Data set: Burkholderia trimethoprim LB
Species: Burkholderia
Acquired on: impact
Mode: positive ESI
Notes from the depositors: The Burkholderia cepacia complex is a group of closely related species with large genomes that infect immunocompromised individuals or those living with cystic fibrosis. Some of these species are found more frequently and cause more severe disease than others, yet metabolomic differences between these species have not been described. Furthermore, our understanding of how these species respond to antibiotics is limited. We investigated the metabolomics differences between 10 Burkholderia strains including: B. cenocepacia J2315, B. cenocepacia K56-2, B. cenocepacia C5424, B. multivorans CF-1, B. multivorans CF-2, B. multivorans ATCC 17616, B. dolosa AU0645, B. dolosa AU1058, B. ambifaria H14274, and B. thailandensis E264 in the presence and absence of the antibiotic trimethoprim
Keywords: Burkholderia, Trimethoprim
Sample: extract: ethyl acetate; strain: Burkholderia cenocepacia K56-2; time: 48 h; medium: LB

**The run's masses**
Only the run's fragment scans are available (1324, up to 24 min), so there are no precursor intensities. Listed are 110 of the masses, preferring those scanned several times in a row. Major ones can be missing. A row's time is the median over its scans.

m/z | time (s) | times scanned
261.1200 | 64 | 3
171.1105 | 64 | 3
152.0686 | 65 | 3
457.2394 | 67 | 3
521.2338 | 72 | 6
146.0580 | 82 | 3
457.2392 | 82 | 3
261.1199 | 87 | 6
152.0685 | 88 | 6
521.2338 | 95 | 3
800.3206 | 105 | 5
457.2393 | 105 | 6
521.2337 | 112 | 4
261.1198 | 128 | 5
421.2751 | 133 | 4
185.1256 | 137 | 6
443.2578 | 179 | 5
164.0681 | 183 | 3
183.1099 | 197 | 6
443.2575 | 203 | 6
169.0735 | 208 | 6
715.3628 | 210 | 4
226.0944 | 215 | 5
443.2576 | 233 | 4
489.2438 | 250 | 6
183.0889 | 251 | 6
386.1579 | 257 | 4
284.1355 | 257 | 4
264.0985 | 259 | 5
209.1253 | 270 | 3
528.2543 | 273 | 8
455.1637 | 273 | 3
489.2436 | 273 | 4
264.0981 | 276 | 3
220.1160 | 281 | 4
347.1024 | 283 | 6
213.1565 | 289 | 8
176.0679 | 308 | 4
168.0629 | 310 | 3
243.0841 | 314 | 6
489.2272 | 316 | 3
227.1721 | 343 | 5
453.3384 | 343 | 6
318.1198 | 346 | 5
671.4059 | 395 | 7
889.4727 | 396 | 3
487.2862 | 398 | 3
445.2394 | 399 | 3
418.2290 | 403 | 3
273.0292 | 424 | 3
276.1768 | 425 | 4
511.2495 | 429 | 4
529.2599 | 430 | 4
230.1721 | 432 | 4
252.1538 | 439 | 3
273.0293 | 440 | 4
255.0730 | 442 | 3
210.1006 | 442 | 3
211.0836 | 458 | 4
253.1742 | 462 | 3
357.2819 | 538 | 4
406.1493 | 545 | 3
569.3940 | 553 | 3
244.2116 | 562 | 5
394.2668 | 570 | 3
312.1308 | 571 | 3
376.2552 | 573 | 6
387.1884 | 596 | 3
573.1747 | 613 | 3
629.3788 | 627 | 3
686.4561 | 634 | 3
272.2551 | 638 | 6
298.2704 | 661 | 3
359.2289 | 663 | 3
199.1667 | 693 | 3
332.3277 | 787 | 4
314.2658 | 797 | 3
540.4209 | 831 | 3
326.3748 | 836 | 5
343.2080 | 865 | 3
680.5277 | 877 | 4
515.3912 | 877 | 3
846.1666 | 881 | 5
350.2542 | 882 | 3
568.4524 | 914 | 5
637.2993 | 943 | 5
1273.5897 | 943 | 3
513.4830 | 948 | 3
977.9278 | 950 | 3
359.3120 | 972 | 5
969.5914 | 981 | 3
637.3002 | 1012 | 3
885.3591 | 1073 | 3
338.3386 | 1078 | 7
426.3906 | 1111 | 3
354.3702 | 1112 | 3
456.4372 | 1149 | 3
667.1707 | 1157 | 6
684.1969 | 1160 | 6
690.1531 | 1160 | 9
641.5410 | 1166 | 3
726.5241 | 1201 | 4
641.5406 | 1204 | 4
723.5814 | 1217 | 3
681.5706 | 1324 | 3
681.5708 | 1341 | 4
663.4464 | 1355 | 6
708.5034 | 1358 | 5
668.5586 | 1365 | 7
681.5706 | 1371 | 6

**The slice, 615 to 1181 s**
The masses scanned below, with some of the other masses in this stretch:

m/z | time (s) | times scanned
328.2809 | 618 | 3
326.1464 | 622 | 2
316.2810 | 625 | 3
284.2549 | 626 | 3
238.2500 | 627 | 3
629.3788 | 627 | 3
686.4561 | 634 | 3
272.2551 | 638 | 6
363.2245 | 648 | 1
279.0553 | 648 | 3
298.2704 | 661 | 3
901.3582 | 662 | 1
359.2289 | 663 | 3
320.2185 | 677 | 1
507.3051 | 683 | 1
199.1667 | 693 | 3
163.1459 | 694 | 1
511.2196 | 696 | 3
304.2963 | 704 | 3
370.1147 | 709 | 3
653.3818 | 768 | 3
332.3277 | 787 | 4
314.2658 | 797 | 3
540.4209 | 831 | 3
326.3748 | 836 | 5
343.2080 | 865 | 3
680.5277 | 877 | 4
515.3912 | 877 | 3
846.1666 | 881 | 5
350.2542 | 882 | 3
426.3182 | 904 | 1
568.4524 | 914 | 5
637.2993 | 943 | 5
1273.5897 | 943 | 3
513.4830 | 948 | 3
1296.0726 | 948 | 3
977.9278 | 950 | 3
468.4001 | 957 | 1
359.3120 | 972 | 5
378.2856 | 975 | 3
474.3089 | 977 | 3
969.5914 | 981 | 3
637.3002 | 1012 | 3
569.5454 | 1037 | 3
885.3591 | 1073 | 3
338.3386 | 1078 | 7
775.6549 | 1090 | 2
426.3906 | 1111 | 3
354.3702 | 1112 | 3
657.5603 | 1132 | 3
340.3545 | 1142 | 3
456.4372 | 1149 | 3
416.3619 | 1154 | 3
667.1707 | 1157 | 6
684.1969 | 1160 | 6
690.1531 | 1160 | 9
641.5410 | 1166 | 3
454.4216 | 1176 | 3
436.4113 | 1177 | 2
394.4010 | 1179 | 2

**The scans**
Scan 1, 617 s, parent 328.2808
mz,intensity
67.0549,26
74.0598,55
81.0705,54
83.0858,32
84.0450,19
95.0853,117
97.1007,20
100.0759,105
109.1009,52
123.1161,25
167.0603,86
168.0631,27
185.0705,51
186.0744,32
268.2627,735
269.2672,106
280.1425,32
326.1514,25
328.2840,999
The ion is C19H38NO3+. (p = 1.00).
Fragment ions:
  328.2840 = C19H38NO3+ precursor
  268.2627 = C17H34NO+ (C2H4O2 lost)
  109.1009 = C8H13+
  100.0759 = C5H10NO+
  95.0853 = C7H11+
  83.0858 = C6H11+
  81.0705 = C6H9+
  74.0598 = C3H8NO+

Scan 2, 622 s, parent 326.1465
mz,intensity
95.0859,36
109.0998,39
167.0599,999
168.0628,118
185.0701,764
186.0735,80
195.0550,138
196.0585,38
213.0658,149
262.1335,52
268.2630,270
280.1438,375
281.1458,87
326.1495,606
Likely formula C18H19N3O3 ([M+H]+, ion C18H20N3O3+). (p = 0.98).
Fragment ions:
  326.1495 = C18H20N3O3+ precursor
  280.1438 = C17H18N3O+ (CH2O2 lost)
  262.1335 = C17H16N3+ (CH2O2 + H2O lost)
  213.0658 = C12H9N2O2+
  195.0550 = C12H7N2O+
  185.0701 = C11H9N2O+
  167.0599 = C11H7N2+
Candidates for C18H19N3O3 [M+H]+, with the chance of each:
  CCC(C)C(NC(=O)c1cc2c(cn1)[nH]c1ccccc12)C(=O)O: 0.12
  CCC(C)C(NC(=O)c1nccc2c1[nH]c1ccccc12)C(=O)O (in silico): 0.09
  CC(C)CC(NC(=O)c1cc2c(cn1)[nH]c1ccccc12)C(=O)O: 0.05
  not listed: 0.74

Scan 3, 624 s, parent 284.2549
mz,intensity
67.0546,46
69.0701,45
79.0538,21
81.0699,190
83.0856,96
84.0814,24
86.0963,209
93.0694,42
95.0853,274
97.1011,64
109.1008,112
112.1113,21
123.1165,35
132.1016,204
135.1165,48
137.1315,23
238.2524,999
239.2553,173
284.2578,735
Likely formula C17H33NO2 ([M+H]+, ion C17H34NO2+). (p = 0.93).
Fragment ions:
  284.2578 = C17H34NO2+ precursor
  238.2524 = C16H32N+ (CH2O2 lost)
  135.1165 = C10H15+
  132.1016 = C6H14NO2+
  109.1008 = C8H13+
  97.1011 = C7H13+
  95.0853 = C7H11+
  93.0694 = C7H9+
  86.0963 = C5H12N+
  83.0856 = C6H11+
  81.0699 = C6H9+
  69.0701 = C5H9+
  67.0546 = C5H7+
Candidates for C17H33NO2 [M+H]+, with the chance of each:
  CCCCCCCCCCCC1CCCC(C(=O)O)N1 (in silico): 0.09
  CCCCCCC=CCCCCCCCC(N)C(=O)O (in silico): 0.08
  5-dodecylpyrrolidine-2-carboxylic acid, CCCCCCCCCCCCC1CCC(C(=O)O)N1: 0.08
  not listed: 0.75

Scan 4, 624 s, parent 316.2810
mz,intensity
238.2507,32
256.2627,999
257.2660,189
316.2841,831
Likely formula C18H37NO3 ([M+H]+, ion C18H38NO3+). (p = 0.99).
Fragment ions:
  316.2841 = C18H38NO3+ precursor
  256.2627 = C16H34NO+ (C2H4O2 lost)

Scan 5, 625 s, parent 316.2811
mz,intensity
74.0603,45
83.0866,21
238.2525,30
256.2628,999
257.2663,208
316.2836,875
Likely formula C18H37NO3 ([M+H]+, ion C18H38NO3+). (p = 0.99).
Fragment ions:
  316.2836 = C18H38NO3+ precursor
  256.2628 = C16H34NO+ (C2H4O2 lost)
  74.0603 = C3H8NO+

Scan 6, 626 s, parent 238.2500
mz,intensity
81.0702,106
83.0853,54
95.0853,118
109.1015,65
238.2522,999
The ion is C16H32N+. (p = 1.00).
Fragment ions:
  238.2522 = C16H32N+ precursor
  109.1015 = C8H13+
  95.0853 = C7H11+
  83.0853 = C6H11+
  81.0702 = C6H9+

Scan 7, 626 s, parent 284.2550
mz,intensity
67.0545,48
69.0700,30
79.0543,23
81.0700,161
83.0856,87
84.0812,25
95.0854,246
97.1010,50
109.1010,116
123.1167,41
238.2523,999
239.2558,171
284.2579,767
Likely formula C17H33NO2 ([M+H]+, ion C17H34NO2+). (p = 0.96).
Fragment ions:
  284.2579 = C17H34NO2+ precursor
  238.2523 = C16H32N+ (CH2O2 lost)
  123.1167 = C9H15+
  109.1010 = C8H13+
  97.1010 = C7H13+
  95.0854 = C7H11+
  83.0856 = C6H11+
  81.0700 = C6H9+
  67.0545 = C5H7+
Candidates for C17H33NO2 [M+H]+, with the chance of each:
  CCCCCCCCCCCC1CCCC(C(=O)O)N1 (in silico): 0.09
  CCCCCCC=CCCCCCCCC(N)C(=O)O (in silico): 0.08
  5-dodecylpyrrolidine-2-carboxylic acid, CCCCCCCCCCCCC1CCC(C(=O)O)N1: 0.08
  not listed: 0.75

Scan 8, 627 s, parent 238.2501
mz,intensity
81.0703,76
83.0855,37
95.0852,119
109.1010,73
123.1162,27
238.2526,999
The ion is C16H32N+. (p = 1.00).
Fragment ions:
  238.2526 = C16H32N+ precursor
  123.1162 = C9H15+
  109.1010 = C8H13+
  95.0852 = C7H11+
  83.0855 = C6H11+
  81.0703 = C6H9+

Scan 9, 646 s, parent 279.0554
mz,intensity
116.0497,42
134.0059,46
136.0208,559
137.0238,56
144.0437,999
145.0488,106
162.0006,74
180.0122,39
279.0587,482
Likely formula C16H10N2OS ([M+H]+, ion C16H11N2OS+). (p = 0.99).
Fragment ions:
  279.0587 = C16H11N2OS+ precursor
  144.0437 = C9H6NO+
  136.0208 = C7H6NS+
  134.0059 = C7H4NS+
  116.0497 = C8H6N+
Candidates for C16H10N2OS [M+H]+, with the chance of each:
  O=C(c1nc2ccccc2s1)c1c[nH]c2ccccc12 (in silico): 0.21
  not listed: 0.79

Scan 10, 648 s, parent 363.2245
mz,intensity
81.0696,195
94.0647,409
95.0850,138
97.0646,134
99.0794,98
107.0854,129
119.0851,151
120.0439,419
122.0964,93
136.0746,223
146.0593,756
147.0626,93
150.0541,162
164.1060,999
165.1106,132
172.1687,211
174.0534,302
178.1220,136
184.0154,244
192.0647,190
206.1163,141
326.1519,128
Tentative composition C20H31N2O4+. This scan alone may not settle the call. (p = 0.68).
Fragment ions:
  206.1163 = C12H16NO2+
  192.0647 = C10H10NO3+
  178.1220 = C11H16NO+
  174.0534 = C10H8NO2+
  172.1687 = C10H22NO+
  164.1060 = C10H14NO+
  150.0541 = C8H8NO2+
  146.0593 = C9H8NO+
  136.0746 = C8H10NO+
  122.0964 = C8H12N+
  120.0439 = C7H6NO+
  119.0851 = C9H11+
  107.0854 = C8H11+
  99.0794 = C6H11O+
  97.0646 = C6H9O+
  95.0850 = C7H11+
  94.0647 = C6H8N+
  81.0696 = C6H9+

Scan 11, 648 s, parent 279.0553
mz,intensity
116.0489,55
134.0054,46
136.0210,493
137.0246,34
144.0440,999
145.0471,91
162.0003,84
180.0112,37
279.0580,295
Likely formula C16H10N2OS ([M+H]+, ion C16H11N2OS+). (p = 0.99).
Fragment ions:
  279.0580 = C16H11N2OS+ precursor
  144.0440 = C9H6NO+
  136.0210 = C7H6NS+
  134.0054 = C7H4NS+
  116.0489 = C8H6N+
Candidates for C16H10N2OS [M+H]+, with the chance of each:
  O=C(c1nc2ccccc2s1)c1c[nH]c2ccccc12 (in silico): 0.21
  not listed: 0.79

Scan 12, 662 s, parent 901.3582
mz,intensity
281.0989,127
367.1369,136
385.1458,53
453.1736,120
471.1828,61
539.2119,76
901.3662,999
[M+Na]+ of C40H62O21; best candidate, uncertain: CC(O)CC(=O)OC(C)CC(=O)OC(C)CC(=O)OC(C)CC(=O)OC(C)CC(=O)OC(C)CC(=O)OC(C)CC(=O)OC(C)CC(=O)OC(C)CC(=O)OC(C)CC(=O)O. This scan alone may not settle the call. (p = 0.60).
Fragment ions:
  901.3662 = C40H62NaO21+ precursor
  281.0989 = C12H18NaO6+
Candidates for C40H62O21 [M+Na]+, with the chance of each:
  CC(O)CC(=O)OC(C)CC(=O)OC(C)CC(=O)OC(C)CC(=O)OC(C)CC(=O)OC(C)CC(=O)OC(C)CC(=O)OC(C)CC(=O)OC(C)CC(=O)OC(C)CC(=O)O: 0.60
  not listed: 0.40

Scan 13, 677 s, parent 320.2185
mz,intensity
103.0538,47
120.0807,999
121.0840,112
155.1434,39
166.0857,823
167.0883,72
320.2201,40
Likely Phe-C10:0, CCCCCCCCCC(=O)NC(Cc1ccccc1)C(=O)O (C19H29NO3, [M+H]+). (p = 0.78). Likely class: Carboxylic acids and derivatives.
Fragment ions:
  320.2201 = C19H30NO3+ precursor
  166.0857 = C9H12NO2+ from *NC(Cc1ccccc1)C(=O)O
  120.0807 = C8H10N+ phenylalanine immonium
  103.0538 = C8H7+
Candidates for C19H29NO3 [M+H]+, with the chance of each:
  Phe-C10:0, CCCCCCCCCC(=O)NC(Cc1ccccc1)C(=O)O: 0.78
  not listed: 0.22

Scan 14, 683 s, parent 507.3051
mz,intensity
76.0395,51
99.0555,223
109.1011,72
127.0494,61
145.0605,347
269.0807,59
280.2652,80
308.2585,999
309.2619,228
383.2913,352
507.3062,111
Small ions: 109.1011 C8H13+, 99.0555 C4H7N2O+, 76.0395 C2H6NO2+. No formula scored well. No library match.

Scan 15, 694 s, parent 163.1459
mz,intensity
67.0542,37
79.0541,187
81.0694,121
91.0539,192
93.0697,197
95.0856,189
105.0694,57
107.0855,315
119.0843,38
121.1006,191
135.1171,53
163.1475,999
Small ions: 91.0539 C7H7+. No formula scored well. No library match.

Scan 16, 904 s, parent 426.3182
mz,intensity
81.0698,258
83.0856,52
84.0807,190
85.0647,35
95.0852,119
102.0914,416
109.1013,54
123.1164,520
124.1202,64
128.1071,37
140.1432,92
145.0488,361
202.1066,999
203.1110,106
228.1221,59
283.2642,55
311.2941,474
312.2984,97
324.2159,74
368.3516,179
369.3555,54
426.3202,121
Tentative composition C24H44NO5+. (p = 0.68).
Fragment ions:
  426.3202 = C24H44NO5+ precursor
  324.2159 = C18H30NO4+
  311.2941 = C20H39O2+
  283.2642 = C18H35O2+
  228.1221 = C11H18NO4+
  202.1066 = C9H16NO4+
  145.0488 = C6H9O4+
  140.1432 = C9H18N+
  123.1164 = C9H15+
  109.1013 = C8H13+
  102.0914 = C5H12NO+
  95.0852 = C7H11+
  84.0807 = C5H10N+
  83.0856 = C6H11+
  81.0698 = C6H9+

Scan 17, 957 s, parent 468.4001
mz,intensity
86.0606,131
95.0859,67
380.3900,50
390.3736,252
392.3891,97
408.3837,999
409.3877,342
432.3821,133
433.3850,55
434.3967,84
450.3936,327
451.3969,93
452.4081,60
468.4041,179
Small ions: 95.0859 C7H11+, 86.0606 C4H8NO+. Ranked ion formulas (unconfirmed): C28H54NO4+ 0.23. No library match.

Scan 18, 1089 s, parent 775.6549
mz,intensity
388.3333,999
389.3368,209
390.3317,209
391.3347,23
Tentative composition C46H93Cl2N2O2+. This ion alone may not settle the call. (p = 0.52).
Fragment ions:
  388.3333 = C23H47ClNO+

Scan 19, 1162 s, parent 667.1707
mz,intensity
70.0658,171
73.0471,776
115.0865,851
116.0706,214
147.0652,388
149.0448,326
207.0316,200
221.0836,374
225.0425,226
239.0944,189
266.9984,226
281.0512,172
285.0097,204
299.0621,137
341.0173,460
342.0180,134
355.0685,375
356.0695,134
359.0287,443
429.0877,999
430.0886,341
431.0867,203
Small ions: 116.0706 C5H10NO2+, 115.0865 C5H11N2O+, 70.0658 C4H8N+. No formula scored well. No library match.

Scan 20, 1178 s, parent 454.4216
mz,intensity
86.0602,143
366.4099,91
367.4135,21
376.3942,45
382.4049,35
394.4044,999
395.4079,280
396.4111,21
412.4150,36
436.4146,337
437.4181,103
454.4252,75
Likely formula C28H55NO3 ([M+H]+, ion C28H56NO3+). (p = 0.89).
Fragment ions:
  454.4252 = C28H56NO3+ precursor
  436.4146 = C28H54NO2+ (H2O lost)
  394.4044 = C26H52NO+ (C2H4O2 lost)
  376.3942 = C26H50N+ (C2H6O3 lost)
  366.4099 = C25H52N+ (C3H4O3 lost)
  86.0602 = C4H8NO+
Candidates for C28H55NO3 [M+H]+, with the chance of each:
  CCCCCCCCCCCCCCCCCCCCCCCC(=O)C(CO)NC(C)=O (in silico): 0.12
  not listed: 0.88

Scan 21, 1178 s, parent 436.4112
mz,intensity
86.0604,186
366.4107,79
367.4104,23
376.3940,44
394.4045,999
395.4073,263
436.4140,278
Comes out with scan 20, and the two masses fit one molecule, C28H55NO3, as [M+H]+ there and [M+H-H2O]+ here. So this ion is probably C28H54NO2+.
Fragment ions:
  436.4140 = C28H54NO2+ precursor
  394.4045 = C26H52NO+ (C2H2O lost)
  376.3940 = C26H50N+ (C2H4O2 lost)
  366.4107 = C25H52N+ (C3H2O2 lost)
  86.0604 = C4H8NO+

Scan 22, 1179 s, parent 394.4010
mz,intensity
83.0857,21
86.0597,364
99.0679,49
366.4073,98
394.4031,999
Tentative composition C26H52NO+. (p = 0.87).
Fragment ions:
  394.4031 = C26H52NO+ precursor
  366.4073 = C25H52N+ (CO lost)
  86.0597 = C4H8NO+
  83.0857 = C6H11+

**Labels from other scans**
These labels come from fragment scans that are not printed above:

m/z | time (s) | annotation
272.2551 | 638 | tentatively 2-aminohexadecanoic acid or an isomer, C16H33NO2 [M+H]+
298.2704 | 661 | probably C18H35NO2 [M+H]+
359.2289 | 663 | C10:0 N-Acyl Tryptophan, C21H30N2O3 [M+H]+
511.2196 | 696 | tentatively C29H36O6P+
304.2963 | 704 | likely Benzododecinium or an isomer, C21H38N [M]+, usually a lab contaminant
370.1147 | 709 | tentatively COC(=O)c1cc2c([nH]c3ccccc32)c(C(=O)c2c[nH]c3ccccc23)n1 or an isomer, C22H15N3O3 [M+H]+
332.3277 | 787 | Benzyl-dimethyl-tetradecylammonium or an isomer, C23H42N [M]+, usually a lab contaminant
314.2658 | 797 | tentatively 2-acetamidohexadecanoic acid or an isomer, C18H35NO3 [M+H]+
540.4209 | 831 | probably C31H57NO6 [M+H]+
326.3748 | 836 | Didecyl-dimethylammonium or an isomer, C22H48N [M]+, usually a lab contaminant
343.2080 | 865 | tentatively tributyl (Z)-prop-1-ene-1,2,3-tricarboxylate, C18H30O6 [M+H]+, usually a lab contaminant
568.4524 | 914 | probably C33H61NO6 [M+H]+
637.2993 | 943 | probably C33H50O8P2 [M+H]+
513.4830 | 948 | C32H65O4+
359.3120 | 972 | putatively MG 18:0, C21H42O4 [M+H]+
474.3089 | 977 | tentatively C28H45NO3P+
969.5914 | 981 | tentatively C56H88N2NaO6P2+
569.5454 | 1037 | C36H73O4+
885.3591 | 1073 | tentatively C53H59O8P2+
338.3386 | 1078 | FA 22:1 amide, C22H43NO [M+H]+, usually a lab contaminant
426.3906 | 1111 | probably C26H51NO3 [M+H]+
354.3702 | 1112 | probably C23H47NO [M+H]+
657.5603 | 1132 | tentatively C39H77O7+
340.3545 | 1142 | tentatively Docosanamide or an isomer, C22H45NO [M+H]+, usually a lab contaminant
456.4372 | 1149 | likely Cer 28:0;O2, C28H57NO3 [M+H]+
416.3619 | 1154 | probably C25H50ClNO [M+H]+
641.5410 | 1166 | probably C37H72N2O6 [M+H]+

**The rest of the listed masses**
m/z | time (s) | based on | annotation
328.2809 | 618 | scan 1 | C19H38NO3+
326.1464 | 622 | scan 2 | probably C18H19N3O3 [M+H]+
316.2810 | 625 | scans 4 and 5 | probably C18H37NO3 [M+H]+
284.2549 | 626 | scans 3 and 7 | probably C17H33NO2 [M+H]+
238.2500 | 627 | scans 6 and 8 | C16H32N+
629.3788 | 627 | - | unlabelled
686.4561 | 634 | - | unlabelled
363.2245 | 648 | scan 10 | tentatively C20H31N2O4+
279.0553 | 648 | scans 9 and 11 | probably C16H10N2OS [M+H]+
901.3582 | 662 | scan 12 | tentatively CC(O)CC(=O)OC(C)CC(=O)OC(C)CC(=O)OC(C)CC(=O)OC(C)CC(=O)OC(C)CC(=O)OC(C)CC(=O)OC(C)CC(=O)OC(C)CC(=O)OC(C)CC(=O)O, C40H62O21 [M+Na]+
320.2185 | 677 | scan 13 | likely Phe-C10:0, C19H29NO3 [M+H]+
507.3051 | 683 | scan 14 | unlabelled
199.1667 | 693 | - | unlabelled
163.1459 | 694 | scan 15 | unlabelled
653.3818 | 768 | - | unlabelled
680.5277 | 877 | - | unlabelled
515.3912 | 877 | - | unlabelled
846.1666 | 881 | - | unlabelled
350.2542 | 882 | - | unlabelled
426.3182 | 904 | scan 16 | tentatively C24H44NO5+
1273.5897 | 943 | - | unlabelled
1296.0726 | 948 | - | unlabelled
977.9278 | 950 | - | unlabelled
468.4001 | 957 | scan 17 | unlabelled
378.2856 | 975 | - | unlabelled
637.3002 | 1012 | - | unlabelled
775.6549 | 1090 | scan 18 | tentatively C46H93Cl2N2O2+
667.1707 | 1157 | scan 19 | unlabelled
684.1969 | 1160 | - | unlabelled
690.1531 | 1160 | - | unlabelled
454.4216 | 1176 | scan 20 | probably C28H55NO3 [M+H]+
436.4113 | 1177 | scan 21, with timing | probably [M+H-H2O]+ of the molecule that gives 454.4216 (C28H55NO3)
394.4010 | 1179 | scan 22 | tentatively C26H52NO+

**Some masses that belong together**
- At 1176 s, 2 masses probably come from one molecule, C28H55NO3: 454.4216 [M+H]+ and 436.4113 [M+H-H2O]+.